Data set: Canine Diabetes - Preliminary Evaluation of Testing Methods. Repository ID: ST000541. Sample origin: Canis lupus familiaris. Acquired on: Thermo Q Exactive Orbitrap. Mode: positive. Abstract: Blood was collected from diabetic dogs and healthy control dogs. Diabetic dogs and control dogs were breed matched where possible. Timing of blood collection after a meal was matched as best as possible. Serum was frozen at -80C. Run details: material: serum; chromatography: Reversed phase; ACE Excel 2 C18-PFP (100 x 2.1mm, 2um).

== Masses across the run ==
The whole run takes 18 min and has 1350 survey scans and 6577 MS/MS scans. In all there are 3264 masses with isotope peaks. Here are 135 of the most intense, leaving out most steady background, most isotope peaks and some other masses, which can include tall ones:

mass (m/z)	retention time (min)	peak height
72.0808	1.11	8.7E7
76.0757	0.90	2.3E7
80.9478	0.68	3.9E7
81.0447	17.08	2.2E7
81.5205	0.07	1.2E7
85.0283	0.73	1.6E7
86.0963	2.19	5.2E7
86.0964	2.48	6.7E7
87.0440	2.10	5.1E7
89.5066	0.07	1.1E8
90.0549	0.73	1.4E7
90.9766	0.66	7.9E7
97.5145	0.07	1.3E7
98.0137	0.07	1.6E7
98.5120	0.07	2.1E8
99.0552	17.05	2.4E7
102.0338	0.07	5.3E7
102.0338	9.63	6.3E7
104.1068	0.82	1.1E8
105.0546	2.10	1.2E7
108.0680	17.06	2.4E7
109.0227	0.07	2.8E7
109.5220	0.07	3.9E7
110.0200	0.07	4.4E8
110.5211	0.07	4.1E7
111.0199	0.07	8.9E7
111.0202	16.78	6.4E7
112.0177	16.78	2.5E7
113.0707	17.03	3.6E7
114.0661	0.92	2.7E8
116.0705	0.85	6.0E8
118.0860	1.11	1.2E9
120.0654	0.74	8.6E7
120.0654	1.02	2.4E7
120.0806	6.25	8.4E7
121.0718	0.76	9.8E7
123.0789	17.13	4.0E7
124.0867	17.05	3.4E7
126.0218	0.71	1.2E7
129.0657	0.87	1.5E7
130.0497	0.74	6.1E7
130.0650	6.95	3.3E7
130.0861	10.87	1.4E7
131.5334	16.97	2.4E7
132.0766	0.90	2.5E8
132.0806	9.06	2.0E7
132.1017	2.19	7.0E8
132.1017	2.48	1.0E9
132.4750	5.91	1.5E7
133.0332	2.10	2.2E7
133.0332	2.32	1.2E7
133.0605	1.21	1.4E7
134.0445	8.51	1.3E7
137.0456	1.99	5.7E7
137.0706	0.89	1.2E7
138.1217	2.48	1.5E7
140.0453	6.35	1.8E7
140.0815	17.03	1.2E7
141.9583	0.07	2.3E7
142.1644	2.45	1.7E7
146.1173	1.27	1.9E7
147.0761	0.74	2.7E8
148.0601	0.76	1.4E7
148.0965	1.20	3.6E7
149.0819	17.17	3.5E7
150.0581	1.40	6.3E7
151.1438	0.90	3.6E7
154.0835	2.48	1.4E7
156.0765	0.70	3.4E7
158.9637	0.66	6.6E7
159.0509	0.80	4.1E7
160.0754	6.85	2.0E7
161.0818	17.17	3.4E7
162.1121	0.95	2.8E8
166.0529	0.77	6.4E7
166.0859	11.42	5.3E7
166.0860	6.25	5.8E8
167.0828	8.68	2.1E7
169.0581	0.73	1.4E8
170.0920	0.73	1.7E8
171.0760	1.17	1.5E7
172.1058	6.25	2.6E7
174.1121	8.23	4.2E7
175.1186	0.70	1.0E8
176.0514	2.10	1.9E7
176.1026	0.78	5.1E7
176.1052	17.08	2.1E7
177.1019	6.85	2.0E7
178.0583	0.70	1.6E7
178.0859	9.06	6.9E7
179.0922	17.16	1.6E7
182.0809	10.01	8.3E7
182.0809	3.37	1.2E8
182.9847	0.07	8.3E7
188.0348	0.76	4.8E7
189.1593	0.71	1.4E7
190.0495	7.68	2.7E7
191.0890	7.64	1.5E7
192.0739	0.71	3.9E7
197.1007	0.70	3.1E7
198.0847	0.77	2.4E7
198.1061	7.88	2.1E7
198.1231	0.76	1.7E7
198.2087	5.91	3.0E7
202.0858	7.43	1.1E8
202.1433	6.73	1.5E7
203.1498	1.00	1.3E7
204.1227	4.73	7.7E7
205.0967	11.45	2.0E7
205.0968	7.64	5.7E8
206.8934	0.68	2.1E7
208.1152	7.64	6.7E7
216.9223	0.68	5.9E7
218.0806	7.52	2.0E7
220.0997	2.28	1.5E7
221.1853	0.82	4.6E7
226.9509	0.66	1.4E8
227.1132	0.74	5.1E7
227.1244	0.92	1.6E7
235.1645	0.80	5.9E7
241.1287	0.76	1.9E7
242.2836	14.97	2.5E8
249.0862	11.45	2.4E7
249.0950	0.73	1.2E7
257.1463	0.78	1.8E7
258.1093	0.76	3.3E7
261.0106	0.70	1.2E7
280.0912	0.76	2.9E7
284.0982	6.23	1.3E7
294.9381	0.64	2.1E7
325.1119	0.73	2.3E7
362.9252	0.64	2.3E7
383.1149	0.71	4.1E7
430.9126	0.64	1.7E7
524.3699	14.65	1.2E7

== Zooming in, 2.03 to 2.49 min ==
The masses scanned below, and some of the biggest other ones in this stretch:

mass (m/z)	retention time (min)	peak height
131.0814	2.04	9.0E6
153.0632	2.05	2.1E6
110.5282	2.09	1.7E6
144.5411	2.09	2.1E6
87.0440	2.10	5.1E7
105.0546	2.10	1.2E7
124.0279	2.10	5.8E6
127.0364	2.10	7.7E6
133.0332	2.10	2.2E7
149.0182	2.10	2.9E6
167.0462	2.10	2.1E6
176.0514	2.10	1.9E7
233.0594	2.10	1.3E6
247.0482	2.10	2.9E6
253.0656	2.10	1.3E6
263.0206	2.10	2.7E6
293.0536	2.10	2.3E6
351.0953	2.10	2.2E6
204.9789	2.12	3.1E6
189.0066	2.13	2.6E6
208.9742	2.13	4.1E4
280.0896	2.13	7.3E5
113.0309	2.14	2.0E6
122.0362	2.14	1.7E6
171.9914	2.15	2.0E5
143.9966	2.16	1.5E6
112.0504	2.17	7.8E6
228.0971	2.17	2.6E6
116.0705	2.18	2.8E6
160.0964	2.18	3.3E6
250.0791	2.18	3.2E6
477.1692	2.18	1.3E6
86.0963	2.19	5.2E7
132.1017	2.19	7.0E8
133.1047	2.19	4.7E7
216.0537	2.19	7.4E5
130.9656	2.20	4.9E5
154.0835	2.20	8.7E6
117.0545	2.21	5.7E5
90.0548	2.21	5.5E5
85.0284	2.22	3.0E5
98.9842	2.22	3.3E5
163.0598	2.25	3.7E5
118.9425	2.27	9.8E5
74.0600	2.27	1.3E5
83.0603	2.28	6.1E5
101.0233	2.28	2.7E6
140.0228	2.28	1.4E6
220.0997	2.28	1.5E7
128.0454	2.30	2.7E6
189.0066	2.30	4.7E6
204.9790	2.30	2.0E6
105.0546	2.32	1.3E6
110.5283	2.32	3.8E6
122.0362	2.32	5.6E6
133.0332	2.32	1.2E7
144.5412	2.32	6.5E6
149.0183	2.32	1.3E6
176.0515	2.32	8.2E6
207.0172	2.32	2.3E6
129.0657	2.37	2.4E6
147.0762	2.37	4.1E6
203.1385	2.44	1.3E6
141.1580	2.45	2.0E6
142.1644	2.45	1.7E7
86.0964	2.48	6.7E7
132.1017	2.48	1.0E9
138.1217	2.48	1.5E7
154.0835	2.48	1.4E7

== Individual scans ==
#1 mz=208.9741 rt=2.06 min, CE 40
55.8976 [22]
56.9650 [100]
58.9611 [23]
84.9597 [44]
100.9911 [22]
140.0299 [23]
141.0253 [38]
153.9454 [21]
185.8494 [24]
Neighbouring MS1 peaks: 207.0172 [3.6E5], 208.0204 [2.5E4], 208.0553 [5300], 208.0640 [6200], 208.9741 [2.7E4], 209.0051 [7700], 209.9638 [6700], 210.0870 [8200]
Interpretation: Reads as inorganic or metal-containing ion.

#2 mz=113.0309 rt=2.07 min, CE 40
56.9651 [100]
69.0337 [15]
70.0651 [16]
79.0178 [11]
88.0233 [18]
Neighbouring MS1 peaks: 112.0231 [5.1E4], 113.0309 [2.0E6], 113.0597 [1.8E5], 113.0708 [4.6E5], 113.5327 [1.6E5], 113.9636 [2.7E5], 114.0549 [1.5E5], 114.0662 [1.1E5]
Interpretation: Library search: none. No formula scored well.

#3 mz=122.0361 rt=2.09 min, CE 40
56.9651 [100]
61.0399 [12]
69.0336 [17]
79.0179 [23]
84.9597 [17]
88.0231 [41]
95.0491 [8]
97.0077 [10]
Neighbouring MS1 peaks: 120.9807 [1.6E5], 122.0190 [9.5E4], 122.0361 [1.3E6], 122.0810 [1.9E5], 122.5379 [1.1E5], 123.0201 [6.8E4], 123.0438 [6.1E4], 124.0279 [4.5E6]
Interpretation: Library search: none. No formula scored well.

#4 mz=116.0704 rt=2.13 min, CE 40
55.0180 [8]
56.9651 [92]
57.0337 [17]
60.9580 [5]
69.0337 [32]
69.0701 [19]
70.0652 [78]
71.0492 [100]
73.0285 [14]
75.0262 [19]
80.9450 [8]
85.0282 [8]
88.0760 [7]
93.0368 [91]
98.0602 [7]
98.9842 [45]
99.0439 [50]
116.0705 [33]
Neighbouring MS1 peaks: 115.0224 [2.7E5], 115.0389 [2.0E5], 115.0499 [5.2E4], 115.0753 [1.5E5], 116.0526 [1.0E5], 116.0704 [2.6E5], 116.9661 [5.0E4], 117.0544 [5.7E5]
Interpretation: Best ion formula, uncertain: C5H10NO2+. The spectrum may be mixed.
Peak formulas, by exact mass: 55.0180: C3H3O+ (C2H7NO lost); 57.0337: C3H5O+ (C2H5NO lost); 69.0337: C4H5O+ (CH5NO lost); 70.0652: C4H8N+ (CH2O2 lost); 71.0492: C4H7O+ (CH3NO lost); 73.0285: C3H5O2+ (C2H5N lost); 85.0282: C4H5O2+ (CH5N lost); 88.0760: C4H10NO+ (CO lost); 98.0602: C5H8NO+ (H2O lost); 99.0439: C5H7O2+ (NH3 lost); 116.0705: precursor

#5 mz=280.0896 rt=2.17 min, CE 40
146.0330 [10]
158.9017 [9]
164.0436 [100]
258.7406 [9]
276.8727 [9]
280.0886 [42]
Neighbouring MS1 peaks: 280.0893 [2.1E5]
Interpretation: Best ion formula, uncertain: C10H15N3NaO5+. This scan alone may not settle the call.
Peak formulas, by exact mass: 146.0330: C5H5N3NaO+; 164.0436: C5H7N3NaO2+; 280.0886: precursor

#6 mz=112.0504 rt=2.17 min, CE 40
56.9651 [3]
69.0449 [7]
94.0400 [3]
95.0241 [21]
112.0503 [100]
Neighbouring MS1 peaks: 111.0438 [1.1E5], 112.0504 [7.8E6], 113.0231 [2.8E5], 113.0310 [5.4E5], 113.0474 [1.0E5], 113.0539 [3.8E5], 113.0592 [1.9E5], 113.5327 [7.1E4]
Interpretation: Ion formula C4H6N3O+; adduct and structure open. May be an in-source fragment.
Peak formulas, by exact mass: 69.0449: C3H5N2+ (HNCO lost); 94.0400: C4H4N3+ (H2O lost); 95.0241: C4H3N2O+ (NH3 lost); 112.0503: precursor

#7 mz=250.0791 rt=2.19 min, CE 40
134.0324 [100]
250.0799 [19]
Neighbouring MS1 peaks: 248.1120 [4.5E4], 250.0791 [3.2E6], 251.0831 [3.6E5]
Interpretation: Tentatively Deoxycytidine, N=c1ccn(C2CC(O)C(CO)O2)c(O)n1 or a related isomer (C9H13N3O4, [M+Na]+). This ion alone may not settle the call.
Peak formulas, by exact mass: 134.0324: C4H5N3NaO+; 250.0799: precursor

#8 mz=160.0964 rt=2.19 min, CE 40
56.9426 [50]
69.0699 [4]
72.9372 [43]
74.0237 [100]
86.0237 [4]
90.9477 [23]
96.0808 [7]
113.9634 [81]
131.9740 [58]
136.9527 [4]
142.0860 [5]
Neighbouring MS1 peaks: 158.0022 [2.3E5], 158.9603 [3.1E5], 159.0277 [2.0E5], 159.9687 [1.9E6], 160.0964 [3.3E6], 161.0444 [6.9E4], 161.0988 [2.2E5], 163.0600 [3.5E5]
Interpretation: Ion C7H14NO3+, likely [M+H]+ of C7H13NO3; structure open. Some main peaks are unassigned, so the spectrum may be mixed.

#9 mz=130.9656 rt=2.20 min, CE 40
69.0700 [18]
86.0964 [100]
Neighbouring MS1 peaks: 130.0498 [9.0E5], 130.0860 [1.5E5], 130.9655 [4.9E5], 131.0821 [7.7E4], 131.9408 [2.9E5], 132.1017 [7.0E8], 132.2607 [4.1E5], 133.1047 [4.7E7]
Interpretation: Reads as inorganic or metal-containing ion. This scan alone may not settle the call.

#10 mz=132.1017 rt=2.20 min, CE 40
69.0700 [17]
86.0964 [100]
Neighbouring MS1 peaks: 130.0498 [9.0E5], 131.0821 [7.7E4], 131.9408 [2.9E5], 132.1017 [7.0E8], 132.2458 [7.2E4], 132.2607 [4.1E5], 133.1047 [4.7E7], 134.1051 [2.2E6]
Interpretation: [M+H]+ of C6H13NO2; probably Isoleucine, CCC(C)C(N)C(=O)O or a near isomer. Likely class: Carboxylic acids and derivatives.
Peak formulas, by exact mass: 69.0700: C5H9+ (CH5NO2 lost); 86.0964: C5H12N+ (CH2O2 lost)

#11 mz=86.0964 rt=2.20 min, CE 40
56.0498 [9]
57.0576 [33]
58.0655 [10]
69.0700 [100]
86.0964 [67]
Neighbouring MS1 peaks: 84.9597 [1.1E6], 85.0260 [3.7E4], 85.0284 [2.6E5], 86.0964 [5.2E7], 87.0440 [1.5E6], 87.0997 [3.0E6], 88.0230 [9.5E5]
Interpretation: Elutes with scan 10, which has this ion among its fragments, so it may be a piece broken off in the ion source. From this scan alone: Ion formula C5H12N+; adduct and structure open.
Peak formulas, by exact mass: 56.0498: C3H6N+ (C2H6 lost); 58.0655: C3H8N+ (C2H4 lost); 69.0700: C5H9+ (NH3 lost); 86.0964: precursor

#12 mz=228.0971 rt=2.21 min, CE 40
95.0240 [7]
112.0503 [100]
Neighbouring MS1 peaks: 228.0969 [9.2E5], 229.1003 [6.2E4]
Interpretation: Comes out with scan 7, and the two masses fit one molecule, C9H13N3O4, as [M+Na]+ there and [M+H]+ here. Tentatively Deoxycytidine, N=c1ccn(C2CC(O)C(CO)O2)c(O)n1 (C9H13N3O4, [M+H]+).
Peak formulas, by exact mass: 95.0240: C4H3N2O+; 112.0503: C4H6N3O+
Ranked candidates for C9H13N3O4 [M+H]+: Deoxycytidine, N=c1ccn(C2CC(O)C(CO)O2)c(O)n1, p=0.51; CC1OC(n2ccc(N)nc2=O)C(O)C1O, p=0.03; not listed, p=0.46

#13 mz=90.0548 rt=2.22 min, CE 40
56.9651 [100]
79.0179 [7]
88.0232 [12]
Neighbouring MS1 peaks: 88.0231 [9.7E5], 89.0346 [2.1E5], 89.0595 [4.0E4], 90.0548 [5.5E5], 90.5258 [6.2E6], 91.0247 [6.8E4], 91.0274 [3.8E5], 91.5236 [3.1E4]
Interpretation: Best ion formula, uncertain: C3H8NO2+. The call may need more than this one scan. Some main peaks are unassigned, so the spectrum may be mixed. The spectrum may be mixed.

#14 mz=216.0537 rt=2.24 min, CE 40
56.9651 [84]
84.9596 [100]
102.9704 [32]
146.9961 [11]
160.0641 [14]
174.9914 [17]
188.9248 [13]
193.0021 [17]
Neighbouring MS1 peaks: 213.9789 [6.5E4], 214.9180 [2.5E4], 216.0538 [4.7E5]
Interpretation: Likely calcium adduct ion: CaC7H14NO4+.

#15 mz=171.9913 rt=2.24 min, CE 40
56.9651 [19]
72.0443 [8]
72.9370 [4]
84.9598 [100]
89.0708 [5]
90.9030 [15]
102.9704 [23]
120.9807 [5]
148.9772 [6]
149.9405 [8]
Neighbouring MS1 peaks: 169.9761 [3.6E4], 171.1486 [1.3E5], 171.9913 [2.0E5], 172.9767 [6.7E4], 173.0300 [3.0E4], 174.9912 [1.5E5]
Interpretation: Reads as inorganic or metal-containing ion.

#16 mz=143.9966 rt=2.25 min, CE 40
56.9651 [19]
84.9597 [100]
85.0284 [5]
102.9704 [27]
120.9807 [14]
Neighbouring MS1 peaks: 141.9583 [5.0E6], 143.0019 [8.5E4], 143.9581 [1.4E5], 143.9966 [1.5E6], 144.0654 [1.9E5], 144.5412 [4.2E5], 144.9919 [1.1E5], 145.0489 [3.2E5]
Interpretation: Likely calcium adduct ion: CaC4H5N2Na+.

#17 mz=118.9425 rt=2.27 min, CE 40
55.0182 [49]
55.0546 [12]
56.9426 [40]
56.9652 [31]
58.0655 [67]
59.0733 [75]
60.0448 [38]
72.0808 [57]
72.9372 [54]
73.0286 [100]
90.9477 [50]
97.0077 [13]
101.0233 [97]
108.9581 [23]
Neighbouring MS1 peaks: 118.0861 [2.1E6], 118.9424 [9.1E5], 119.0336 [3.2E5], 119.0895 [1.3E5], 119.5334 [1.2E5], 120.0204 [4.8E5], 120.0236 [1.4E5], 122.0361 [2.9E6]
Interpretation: Likely iron adduct ion: FeCH3O3+. This scan alone may not settle the call.

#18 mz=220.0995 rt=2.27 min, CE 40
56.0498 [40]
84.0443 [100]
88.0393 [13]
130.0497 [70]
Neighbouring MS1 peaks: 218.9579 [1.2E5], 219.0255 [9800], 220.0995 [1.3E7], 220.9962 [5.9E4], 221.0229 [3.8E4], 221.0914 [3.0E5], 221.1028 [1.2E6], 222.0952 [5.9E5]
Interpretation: Ion formula C9H18NO3S+; adduct and structure open. Likely class: Carboxylic acids and derivatives.
Peak formulas, by exact mass: 56.0498: C3H6N+; 84.0443: C4H6NO+; 88.0393: C3H6NO2+; 130.0497: C5H8NO3+ (C4H10S lost)
Ranked candidates: CCC[S+](C)CC(NC(C)=O)C(=O)O as [M]+ (in silico), p=0.09; 2-acetamido-3-butan-2-ylsulfanylpropanoic acid, CCC(C)SCC(NC(C)=O)C(=O)O as [M+H]+, p=0.06; 2-acetamido-3-butylsulfanylpropanoic acid, CCCCSCC(NC(C)=O)C(=O)O as [M+H]+, p=0.05; CC[S+](CC)CC(NC(C)=O)C(=O)O as [M]+ (in silico), p=0.04; not listed, p=0.76

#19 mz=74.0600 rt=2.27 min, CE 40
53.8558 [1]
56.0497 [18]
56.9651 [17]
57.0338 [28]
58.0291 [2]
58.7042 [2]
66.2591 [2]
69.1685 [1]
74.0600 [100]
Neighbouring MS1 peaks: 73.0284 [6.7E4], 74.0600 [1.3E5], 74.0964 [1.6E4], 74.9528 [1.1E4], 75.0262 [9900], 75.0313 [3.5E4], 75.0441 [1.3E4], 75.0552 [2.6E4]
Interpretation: Ion C3H8NO+, likely [M+H]+ of C3H7NO; structure open.
Peak formulas, by exact mass: 56.0497: C3H6N+ (H2O lost); 57.0338: C3H5O+ (NH3 lost); 58.0291: C2H4NO+ (CH4 lost); 74.0600: precursor
Ranked candidates for C3H7NO [M+H]+: Aminoacetone, CC(=O)CN, p=0.43; Propanamide, CCC(N)=O, p=0.04; 3-Aminopropanal, NCCC=O, p=0.03; not listed, p=0.50

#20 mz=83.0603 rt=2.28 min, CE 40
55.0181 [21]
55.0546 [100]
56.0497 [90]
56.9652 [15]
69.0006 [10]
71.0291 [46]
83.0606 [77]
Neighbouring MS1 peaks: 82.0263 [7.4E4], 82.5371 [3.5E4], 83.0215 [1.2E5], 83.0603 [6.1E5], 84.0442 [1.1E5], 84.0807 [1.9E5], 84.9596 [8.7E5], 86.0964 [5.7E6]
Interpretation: Ion C4H7N2+, likely [M+H]+ of C4H6N2; structure open.

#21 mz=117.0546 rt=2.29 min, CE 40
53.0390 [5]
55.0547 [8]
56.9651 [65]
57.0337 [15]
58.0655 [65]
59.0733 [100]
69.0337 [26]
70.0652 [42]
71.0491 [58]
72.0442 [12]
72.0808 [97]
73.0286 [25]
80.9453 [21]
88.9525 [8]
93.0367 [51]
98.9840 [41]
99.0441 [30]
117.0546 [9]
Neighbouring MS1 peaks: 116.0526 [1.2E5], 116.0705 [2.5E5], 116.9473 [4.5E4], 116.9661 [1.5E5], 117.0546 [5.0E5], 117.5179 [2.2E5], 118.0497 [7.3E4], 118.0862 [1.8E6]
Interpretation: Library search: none. No formula scored well. Precursor loses H2O to 99.0441, CH2O2 to 71.0491, C2H4O2 to 57.0337.

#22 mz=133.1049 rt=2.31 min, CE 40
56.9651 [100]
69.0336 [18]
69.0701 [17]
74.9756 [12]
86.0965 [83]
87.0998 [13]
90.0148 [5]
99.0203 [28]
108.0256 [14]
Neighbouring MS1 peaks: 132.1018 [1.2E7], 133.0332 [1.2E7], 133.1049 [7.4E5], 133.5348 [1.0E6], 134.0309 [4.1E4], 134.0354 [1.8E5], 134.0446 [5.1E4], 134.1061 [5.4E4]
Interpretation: Ion formula C6H14NO2+; adduct and structure open. The selected precursor is its M+1 isotope peak. The spectrum may be mixed.

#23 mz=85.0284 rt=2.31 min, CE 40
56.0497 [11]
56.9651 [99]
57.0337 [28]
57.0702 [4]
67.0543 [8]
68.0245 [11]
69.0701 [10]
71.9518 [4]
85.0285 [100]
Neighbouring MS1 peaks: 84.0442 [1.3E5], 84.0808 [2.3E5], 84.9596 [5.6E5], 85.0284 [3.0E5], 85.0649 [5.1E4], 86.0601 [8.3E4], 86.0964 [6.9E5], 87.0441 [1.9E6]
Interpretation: Ion C4H5O2+, likely [M+H]+ of C4H4O2; structure open. The spectrum may be mixed.

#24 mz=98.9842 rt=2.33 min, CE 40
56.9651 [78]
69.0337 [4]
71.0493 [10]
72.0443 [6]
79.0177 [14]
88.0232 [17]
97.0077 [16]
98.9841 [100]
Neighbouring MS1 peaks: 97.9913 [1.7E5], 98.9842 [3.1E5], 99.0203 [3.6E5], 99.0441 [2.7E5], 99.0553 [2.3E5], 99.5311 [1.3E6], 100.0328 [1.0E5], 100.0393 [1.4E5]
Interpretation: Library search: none. No formula scored well. The spectrum may be mixed.

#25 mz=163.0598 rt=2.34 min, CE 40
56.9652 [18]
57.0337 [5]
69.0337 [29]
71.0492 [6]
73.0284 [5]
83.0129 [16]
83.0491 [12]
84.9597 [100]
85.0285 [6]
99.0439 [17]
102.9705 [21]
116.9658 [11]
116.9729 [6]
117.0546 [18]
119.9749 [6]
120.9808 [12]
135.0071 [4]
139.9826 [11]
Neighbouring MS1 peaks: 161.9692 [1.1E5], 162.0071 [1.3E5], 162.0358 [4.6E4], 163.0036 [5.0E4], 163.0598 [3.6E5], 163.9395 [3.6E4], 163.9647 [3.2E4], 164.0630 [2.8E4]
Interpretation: Best ion formula, uncertain: C6H11O5+. Some main peaks are unassigned, so the spectrum may be mixed.

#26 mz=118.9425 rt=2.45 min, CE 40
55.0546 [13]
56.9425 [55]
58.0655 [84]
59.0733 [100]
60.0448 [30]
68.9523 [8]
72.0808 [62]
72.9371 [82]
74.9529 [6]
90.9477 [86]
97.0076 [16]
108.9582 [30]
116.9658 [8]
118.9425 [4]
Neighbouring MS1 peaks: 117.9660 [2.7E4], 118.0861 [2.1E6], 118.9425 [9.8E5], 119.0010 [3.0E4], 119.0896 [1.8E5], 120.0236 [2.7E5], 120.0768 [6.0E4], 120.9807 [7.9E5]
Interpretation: Likely iron adduct ion: FeCH3O3+.

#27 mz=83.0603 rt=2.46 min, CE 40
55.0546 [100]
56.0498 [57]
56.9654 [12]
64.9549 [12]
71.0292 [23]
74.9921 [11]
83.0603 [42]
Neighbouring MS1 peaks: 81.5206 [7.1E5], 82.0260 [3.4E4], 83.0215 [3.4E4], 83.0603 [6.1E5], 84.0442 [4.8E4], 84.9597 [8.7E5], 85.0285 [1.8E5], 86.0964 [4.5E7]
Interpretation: Ion C4H7N2+, likely [M+H]+ of C4H6N2; structure open.

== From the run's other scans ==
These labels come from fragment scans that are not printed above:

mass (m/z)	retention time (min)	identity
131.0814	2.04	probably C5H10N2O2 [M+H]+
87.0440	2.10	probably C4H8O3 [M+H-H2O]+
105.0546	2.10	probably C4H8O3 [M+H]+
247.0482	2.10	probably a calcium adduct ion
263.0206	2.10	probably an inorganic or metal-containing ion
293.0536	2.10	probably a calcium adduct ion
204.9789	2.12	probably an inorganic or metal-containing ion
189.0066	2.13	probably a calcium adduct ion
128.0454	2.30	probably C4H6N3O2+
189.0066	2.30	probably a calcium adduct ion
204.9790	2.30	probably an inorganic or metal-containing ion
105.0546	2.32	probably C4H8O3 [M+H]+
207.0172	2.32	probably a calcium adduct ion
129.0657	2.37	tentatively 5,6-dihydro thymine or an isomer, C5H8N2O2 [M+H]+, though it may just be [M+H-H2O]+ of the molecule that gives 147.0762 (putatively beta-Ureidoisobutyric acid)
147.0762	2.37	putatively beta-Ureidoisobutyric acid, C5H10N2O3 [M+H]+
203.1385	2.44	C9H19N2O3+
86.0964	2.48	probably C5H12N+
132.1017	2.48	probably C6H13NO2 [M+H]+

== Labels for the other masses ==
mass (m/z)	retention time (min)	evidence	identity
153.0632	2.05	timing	probably [M+Na]+ of the molecule that gives 131.0814 (C5H10N2O2)
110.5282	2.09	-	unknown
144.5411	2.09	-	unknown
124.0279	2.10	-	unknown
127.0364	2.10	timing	probably [M+Na]+ of the molecule that gives 105.0546 (C4H8O3)
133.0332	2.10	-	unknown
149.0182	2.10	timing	probably [M+2Na-H]+ of the molecule that gives 105.0546 (C4H8O3)
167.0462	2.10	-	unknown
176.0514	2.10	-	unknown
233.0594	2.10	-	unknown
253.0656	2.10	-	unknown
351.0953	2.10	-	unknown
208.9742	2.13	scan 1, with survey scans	probably an isotope peak of 206.9789
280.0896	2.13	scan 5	tentatively C10H15N3NaO5+
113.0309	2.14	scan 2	unknown
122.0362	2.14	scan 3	unknown
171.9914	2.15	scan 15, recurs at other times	probably an inorganic or metal-containing ion (perhaps background, or a peak's tail)
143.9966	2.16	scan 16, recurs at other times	probably a calcium adduct ion (perhaps background, or a peak's tail)
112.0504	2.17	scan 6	C4H6N3O+
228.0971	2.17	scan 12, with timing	probably [M+H]+ of the molecule that gives 250.0791 (tentatively Deoxycytidine or an isomer)
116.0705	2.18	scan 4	tentatively C5H10NO2+ (the spectrum may be mixed)
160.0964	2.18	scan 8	probably C7H13NO3 [M+H]+ (the spectrum may be mixed)
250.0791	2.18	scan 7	tentatively Deoxycytidine or an isomer, C9H13N3O4 [M+Na]+
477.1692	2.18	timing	probably [2M+Na]+ of the molecule that gives 250.0791 (tentatively Deoxycytidine or an isomer)
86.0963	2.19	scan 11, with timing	C5H12N+, probably an in-source fragment of the molecule that gives 132.1017 (likely Isoleucine or an isomer)
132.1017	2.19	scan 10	likely Isoleucine or an isomer, C6H13NO2 [M+H]+
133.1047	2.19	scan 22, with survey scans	probably an isotope peak of 132.1017
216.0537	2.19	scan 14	probably a calcium adduct ion
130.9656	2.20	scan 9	probably an inorganic or metal-containing ion
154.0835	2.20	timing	probably [M+Na]+ of the molecule that gives 132.1017 (likely Isoleucine or an isomer)
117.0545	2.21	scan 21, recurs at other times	unknown (perhaps background, or a peak's tail)
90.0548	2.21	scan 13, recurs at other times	tentatively C3H8NO2+ (the spectrum may be mixed) (perhaps background, or a peak's tail)
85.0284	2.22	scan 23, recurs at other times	probably C4H4O2 [M+H]+ (the spectrum may be mixed) (perhaps background, or a peak's tail)
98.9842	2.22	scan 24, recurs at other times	unknown (perhaps background, or a peak's tail)
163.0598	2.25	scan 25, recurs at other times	tentatively C6H11O5+ (the spectrum may be mixed) (perhaps background, or a peak's tail)
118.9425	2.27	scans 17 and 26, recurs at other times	probably an iron adduct ion (perhaps background, or a peak's tail)
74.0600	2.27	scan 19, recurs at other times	probably C3H7NO [M+H]+ (perhaps background, or a peak's tail)
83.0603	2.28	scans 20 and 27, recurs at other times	probably C4H6N2 [M+H]+ (perhaps background, or a peak's tail)
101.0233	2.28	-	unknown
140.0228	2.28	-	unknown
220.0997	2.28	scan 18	C9H18NO3S+
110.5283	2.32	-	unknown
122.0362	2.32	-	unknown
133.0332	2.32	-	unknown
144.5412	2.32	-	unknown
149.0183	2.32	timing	probably [M+2Na-H]+ of the molecule that gives 105.0546 (C4H8O3)
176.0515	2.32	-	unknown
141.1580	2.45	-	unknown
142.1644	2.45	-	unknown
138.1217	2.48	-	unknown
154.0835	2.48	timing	probably [M+Na]+ of the molecule that gives 132.1017 (C6H13NO2)

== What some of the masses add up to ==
- At 2.04 min, 2 masses probably come from one molecule, C5H10N2O2: 131.0814 [M+H]+ and 153.0632 [M+Na]+.
- At 2.10 min, 3 masses probably come from one molecule, C4H8O3: 105.0546 [M+H]+, 127.0364 [M+Na]+ and 149.0182 [M+2Na-H]+.
- At 2.18 min, 3 masses probably come from one molecule, tentatively Deoxycytidine or an isomer (C9H13N3O4): 250.0791 [M+Na]+, 228.0971 [M+H]+ and 477.1692 [2M+Na]+.
- At 2.19 min, 3 masses probably come from one molecule, likely Isoleucine or an isomer (C6H13NO2): 132.1017 [M+H]+, 154.0835 [M+Na]+ and 86.0963 fragment.
- At 2.32 min, 2 masses probably come from one molecule, C4H8O3: 105.0546 [M+H]+ and 149.0183 [M+2Na-H]+.
- At 2.48 min, 2 masses probably come from one molecule, C6H13NO2: 132.1017 [M+H]+ and 154.0835 [M+Na]+.